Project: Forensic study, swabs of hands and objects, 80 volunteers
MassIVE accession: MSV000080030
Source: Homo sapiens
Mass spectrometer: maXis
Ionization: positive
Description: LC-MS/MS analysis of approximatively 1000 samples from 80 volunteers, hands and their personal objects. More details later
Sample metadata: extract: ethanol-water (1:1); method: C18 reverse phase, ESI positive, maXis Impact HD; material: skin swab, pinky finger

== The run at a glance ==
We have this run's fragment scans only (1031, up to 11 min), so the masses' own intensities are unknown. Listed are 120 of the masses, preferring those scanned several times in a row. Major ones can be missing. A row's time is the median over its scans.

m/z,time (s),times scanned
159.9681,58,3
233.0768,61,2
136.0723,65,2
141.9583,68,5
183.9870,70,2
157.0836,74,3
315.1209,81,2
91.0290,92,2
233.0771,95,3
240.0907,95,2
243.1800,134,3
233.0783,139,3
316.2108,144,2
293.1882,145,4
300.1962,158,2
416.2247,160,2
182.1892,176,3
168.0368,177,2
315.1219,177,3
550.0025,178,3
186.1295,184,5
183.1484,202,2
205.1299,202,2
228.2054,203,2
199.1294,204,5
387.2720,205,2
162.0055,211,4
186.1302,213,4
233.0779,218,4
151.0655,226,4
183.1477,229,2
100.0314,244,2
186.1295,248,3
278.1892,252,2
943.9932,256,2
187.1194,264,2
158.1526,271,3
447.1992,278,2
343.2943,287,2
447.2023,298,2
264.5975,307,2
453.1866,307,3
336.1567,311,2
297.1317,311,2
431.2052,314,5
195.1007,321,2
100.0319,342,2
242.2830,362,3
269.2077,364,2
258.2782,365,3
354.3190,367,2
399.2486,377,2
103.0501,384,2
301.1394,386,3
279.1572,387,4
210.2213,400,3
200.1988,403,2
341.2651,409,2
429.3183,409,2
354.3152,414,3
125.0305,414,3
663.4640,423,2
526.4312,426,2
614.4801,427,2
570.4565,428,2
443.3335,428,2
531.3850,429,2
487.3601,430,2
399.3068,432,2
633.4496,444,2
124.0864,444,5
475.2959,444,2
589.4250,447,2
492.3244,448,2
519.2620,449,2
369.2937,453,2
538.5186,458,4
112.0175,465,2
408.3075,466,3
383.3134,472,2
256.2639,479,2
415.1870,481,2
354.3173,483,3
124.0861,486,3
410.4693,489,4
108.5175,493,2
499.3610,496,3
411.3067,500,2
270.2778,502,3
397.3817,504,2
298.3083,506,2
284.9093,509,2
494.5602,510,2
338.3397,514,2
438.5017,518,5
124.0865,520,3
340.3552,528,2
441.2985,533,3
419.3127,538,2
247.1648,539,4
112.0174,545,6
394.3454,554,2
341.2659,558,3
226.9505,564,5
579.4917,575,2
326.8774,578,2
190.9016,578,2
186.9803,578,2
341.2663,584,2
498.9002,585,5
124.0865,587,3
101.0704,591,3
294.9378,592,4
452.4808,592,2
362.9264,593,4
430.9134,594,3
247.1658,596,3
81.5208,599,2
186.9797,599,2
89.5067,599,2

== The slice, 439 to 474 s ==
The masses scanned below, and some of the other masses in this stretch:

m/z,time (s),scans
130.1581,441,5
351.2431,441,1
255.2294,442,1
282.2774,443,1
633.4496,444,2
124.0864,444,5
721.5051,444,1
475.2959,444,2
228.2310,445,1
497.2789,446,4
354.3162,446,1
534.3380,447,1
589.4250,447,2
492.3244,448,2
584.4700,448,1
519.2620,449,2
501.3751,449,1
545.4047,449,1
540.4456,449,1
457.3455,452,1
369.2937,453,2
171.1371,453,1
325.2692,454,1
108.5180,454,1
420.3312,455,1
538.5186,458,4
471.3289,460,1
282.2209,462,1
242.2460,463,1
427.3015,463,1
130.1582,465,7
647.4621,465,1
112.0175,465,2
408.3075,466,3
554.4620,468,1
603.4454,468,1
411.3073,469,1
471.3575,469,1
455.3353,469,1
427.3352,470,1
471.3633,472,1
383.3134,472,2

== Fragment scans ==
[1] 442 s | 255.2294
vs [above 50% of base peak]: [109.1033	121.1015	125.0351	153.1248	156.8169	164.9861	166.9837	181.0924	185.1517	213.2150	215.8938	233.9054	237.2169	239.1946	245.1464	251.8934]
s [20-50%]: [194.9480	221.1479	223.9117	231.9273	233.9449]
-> Best ion formula, uncertain: C16H31O2+. A better scan would help confirm this. Much of the strong signal is not assigned to this ion.

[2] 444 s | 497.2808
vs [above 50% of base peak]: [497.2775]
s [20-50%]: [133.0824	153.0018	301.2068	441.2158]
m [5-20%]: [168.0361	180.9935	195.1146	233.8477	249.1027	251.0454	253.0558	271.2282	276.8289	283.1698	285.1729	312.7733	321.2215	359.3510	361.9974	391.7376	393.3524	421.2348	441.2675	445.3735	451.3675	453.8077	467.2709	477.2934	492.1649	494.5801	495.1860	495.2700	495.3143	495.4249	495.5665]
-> Best ion formula, uncertain: C28H43NaO4P+. Another ion of the same compound would help confirm this. Much of the strong signal is not assigned to this ion.

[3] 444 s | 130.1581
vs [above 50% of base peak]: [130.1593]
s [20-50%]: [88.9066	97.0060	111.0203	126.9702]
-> Best ion formula, uncertain: C8H20N+. A better scan would help confirm this.

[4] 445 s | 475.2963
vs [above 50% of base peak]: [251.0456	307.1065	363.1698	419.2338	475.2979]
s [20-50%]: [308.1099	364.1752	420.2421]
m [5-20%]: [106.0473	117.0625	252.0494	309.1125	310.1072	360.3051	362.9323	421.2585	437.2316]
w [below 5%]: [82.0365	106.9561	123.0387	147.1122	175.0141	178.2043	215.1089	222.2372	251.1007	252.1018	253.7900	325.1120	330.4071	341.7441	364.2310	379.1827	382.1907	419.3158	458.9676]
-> Likely formula C28H43O4P ([M+H]+, ion C28H44O4P+). (p = 0.86).
Peaks: m/z 175.0141 C6H8O4P+ | m/z 251.0456 C12H12O4P+ | m/z 307.1065 C16H20O4P+ | m/z 363.1698 C20H28O4P+ | m/z 419.2338 C24H36O4P+ | m/z 420.2421 C24H37O4P+• | m/z 475.2979 C28H44O4P+ precursor

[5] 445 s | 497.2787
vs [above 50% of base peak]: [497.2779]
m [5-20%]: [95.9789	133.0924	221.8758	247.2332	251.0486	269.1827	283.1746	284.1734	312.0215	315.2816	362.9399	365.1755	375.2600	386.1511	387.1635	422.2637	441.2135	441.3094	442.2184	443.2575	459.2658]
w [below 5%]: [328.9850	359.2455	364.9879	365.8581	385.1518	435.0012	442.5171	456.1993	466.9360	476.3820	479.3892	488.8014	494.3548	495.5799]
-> Comes out with scan 4, and the two masses fit one molecule, C28H43O4P, as [M+H]+ there and [M+Na]+ here. That would make the ion C28H43NaO4P+.

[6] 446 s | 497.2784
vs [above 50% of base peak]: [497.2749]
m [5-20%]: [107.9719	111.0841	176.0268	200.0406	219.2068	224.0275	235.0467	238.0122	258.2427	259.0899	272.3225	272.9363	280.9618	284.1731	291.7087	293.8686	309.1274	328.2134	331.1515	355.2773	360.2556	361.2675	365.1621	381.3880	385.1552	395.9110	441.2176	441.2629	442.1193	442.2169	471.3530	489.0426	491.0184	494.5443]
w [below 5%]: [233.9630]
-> Elutes with scan 4, and together they fit one molecule, C28H43O4P, as [M+H]+ there and [M+Na]+ here. The ion is then C28H43NaO4P+.

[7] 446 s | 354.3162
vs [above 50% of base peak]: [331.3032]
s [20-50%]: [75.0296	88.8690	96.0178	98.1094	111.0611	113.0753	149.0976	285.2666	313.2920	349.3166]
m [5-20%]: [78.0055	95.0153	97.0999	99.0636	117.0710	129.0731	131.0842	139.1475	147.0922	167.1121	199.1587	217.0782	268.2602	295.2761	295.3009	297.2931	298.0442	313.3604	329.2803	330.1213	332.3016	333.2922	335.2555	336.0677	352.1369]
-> Small ions: 139.1475 C10H19+, 97.0999 C7H13+, 96.0178 C3H2N3O+.

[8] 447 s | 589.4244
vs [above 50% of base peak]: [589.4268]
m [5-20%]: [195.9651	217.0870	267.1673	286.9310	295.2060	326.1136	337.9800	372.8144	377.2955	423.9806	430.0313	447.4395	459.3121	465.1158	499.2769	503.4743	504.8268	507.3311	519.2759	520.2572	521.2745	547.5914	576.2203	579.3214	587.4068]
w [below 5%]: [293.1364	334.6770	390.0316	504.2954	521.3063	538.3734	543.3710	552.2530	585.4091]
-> Best ion formula, uncertain: C30H62NaO9+. Another ion of the same compound would help confirm this.

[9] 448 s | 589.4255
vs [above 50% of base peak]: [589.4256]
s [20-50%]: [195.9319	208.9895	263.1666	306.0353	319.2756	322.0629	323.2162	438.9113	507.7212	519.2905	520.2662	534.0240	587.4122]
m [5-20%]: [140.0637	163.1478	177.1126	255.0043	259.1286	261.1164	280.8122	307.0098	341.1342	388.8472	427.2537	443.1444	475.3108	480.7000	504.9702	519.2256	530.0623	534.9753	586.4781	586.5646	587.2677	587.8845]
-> Composition C30H62NaO9+; not identified further. Another ion of the same compound would help confirm this. Much of the strong signal is not assigned to this ion.

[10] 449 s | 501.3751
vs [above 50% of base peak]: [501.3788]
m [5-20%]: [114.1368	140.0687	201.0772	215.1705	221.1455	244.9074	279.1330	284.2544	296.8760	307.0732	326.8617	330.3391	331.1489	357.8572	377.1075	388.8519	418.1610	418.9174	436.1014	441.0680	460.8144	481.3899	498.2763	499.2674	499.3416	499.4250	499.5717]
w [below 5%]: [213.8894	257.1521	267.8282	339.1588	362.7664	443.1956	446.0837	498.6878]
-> Composition C26H54NaO7+; not identified further. Another ion of the same compound would help confirm this.

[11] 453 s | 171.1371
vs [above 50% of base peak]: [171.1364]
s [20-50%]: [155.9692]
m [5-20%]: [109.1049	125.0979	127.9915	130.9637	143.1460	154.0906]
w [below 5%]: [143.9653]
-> Best ion formula, uncertain: C10H19O2+.

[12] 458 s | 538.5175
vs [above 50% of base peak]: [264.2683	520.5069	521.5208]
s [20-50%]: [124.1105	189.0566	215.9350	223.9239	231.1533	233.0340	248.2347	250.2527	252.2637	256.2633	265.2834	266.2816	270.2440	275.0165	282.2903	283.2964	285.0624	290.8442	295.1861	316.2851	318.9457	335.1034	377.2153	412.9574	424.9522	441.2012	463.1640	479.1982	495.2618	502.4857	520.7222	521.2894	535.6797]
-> Composition C34H68NO3+; not identified further. Much of the strong signal is not assigned to this ion.

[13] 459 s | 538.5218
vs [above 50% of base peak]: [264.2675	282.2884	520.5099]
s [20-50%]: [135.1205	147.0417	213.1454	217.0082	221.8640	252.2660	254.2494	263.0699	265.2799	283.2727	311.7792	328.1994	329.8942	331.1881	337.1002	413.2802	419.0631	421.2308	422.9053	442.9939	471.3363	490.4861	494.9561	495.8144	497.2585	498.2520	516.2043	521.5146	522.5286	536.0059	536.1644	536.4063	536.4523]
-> Best ion formula, uncertain: C34H68NO3+. A better scan would help confirm this. Much of the strong signal is not assigned to this ion.

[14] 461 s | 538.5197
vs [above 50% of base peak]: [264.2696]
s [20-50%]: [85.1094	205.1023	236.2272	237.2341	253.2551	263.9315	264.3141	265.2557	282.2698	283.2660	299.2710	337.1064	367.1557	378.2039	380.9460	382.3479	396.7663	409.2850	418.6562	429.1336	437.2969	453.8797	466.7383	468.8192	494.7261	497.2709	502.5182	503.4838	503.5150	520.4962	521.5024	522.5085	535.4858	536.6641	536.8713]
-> Best ion formula, uncertain: C34H68NO3+. A better scan would help confirm this. Much of the strong signal is not assigned to this ion.

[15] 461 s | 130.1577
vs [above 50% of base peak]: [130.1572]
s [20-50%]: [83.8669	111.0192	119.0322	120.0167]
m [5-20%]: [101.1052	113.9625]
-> Best ion formula, uncertain: C8H20N+. A better scan would help confirm this.

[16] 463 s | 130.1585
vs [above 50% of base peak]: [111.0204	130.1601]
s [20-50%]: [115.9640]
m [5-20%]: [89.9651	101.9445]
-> Best ion formula, uncertain: C8H20N+. Much of the strong signal is not assigned to this ion.

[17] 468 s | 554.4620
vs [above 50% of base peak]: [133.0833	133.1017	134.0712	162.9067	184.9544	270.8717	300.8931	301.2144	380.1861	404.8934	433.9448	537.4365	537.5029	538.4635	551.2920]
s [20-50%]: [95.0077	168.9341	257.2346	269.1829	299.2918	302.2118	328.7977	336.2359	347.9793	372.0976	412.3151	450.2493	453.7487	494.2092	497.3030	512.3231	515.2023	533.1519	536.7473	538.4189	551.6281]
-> Mass differences fit NH3 to 537.4365. Small ions: 133.1017 C10H13+.

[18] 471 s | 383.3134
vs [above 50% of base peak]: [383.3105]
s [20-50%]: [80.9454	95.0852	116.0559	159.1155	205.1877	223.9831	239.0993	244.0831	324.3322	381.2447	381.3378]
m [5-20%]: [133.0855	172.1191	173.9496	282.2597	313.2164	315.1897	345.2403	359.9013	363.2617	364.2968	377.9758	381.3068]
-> Best ion formula, uncertain: C21H44NaO4+. Another ion of the same compound would help confirm this. Much of the strong signal is not assigned to this ion.

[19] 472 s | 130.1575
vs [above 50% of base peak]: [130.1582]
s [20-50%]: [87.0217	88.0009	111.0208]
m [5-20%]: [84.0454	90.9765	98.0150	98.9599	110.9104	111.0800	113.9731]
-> Best ion formula, uncertain: C8H20N+. A better scan would help confirm this. Much of the strong signal is not assigned to this ion.

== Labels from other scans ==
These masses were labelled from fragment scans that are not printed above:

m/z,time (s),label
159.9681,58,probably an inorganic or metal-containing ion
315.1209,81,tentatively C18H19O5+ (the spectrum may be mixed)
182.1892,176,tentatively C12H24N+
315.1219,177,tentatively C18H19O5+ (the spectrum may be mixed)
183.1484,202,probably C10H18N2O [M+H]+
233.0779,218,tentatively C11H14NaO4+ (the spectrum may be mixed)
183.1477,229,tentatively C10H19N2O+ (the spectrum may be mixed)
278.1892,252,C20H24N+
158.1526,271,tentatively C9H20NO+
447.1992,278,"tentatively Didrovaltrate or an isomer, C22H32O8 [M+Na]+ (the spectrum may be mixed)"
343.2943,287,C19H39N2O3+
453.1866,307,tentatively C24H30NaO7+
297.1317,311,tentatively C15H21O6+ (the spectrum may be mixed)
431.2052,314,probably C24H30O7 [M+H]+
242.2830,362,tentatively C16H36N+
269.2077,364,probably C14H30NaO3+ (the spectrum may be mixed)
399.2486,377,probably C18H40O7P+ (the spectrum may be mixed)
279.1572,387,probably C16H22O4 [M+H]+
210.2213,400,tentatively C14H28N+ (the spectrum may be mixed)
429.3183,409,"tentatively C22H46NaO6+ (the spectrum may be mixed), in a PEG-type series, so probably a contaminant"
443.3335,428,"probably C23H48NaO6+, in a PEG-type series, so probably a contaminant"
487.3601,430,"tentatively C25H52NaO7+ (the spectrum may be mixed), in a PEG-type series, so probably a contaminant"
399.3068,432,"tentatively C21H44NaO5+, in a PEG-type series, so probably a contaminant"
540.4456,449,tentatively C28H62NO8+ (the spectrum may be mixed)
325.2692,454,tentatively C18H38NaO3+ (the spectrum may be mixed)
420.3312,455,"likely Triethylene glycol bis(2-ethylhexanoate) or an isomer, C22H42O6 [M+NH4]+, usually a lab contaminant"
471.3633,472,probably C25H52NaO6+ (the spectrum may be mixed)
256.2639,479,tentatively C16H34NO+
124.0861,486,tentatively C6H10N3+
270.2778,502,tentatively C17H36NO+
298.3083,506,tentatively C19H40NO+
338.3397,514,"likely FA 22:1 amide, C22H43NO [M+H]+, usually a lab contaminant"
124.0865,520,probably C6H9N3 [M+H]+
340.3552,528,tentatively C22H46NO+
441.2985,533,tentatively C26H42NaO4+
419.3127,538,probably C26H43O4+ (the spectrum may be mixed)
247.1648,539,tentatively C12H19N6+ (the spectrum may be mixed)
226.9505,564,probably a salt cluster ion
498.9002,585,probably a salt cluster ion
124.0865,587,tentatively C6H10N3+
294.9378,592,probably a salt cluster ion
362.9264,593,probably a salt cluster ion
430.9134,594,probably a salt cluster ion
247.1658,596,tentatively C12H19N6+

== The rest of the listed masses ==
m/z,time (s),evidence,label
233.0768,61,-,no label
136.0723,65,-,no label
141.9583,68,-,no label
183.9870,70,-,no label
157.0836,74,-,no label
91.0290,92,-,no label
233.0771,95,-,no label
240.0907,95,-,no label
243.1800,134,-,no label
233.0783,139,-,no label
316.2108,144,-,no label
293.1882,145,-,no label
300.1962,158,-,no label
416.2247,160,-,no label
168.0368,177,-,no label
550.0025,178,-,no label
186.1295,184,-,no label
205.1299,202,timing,probably [M+Na]+ of the molecule that gives 183.1484 (C10H18N2O)
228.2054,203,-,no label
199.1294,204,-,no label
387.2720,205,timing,probably [2M+Na]+ of the molecule that gives 183.1484 (C10H18N2O)
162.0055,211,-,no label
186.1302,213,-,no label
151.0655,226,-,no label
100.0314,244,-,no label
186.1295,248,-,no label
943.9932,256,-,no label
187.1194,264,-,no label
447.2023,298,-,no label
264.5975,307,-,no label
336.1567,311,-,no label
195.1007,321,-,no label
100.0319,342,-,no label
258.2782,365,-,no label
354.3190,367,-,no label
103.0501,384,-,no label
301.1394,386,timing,probably [M+Na]+ of the molecule that gives 279.1572 (C16H22O4)
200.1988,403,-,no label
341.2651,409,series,"likely an ethoxylated polymer, in a series with steps of C2H4O"
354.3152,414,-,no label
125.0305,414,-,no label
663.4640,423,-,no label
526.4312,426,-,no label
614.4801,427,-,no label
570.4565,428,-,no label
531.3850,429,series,"likely an ethoxylated polymer, in a series with steps of C2H4O"
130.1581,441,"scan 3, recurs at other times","tentatively C8H20N+ (perhaps background, or a peak's tail)"
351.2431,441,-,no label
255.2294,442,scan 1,tentatively C16H31O2+ (the spectrum may be mixed)
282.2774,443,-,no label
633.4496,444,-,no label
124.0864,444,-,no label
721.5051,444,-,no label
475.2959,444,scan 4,probably C28H43O4P [M+H]+
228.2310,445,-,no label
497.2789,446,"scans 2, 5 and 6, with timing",probably [M+Na]+ of the molecule that gives 475.2959 (C28H43O4P)
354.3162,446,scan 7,no label
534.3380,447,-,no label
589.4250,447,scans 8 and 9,tentatively C30H62NaO9+
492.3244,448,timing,probably [M+NH4]+ of the molecule that gives 475.2959 (C28H43O4P)
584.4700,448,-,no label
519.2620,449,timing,probably [M+2Na-H]+ of the molecule that gives 475.2959 (C28H43O4P)
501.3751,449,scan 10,probably C26H54NaO7+
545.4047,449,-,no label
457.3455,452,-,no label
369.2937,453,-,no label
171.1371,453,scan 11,tentatively C10H19O2+
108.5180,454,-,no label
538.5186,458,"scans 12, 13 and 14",probably C34H68NO3+ (the spectrum may be mixed)
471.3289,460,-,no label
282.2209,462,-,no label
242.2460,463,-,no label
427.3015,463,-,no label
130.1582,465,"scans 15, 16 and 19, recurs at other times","tentatively C8H20N+ (perhaps background, or a peak's tail)"
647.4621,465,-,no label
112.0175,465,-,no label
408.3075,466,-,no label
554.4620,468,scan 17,no label
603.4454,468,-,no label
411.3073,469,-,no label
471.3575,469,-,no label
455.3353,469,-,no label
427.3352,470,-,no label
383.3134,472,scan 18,tentatively C21H44NaO4+ (the spectrum may be mixed)
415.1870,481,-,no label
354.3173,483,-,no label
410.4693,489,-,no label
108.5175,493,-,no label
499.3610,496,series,"likely an ethoxylated polymer, in a series with steps of C2H4O"
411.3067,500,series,"likely an ethoxylated polymer, in a series with steps of C2H4O"
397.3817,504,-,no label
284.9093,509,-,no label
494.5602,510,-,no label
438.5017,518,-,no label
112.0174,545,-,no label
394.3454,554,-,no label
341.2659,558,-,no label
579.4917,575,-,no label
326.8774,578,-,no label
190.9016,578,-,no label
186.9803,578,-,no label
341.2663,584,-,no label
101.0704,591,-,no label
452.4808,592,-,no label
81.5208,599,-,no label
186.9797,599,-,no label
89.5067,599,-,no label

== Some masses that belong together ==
- At 202 s, 3 masses probably come from one molecule, C10H18N2O: 183.1484 [M+H]+, 205.1299 [M+Na]+ and 387.2720 [2M+Na]+.
- At 387 s, 2 masses probably come from one molecule, C16H22O4: 279.1572 [M+H]+ and 301.1394 [M+Na]+.
- At 444 s, 4 masses probably come from one molecule, C28H43O4P: 475.2959 [M+H]+, 497.2789 [M+Na]+, 492.3244 [M+NH4]+ and 519.2620 [M+2Na-H]+.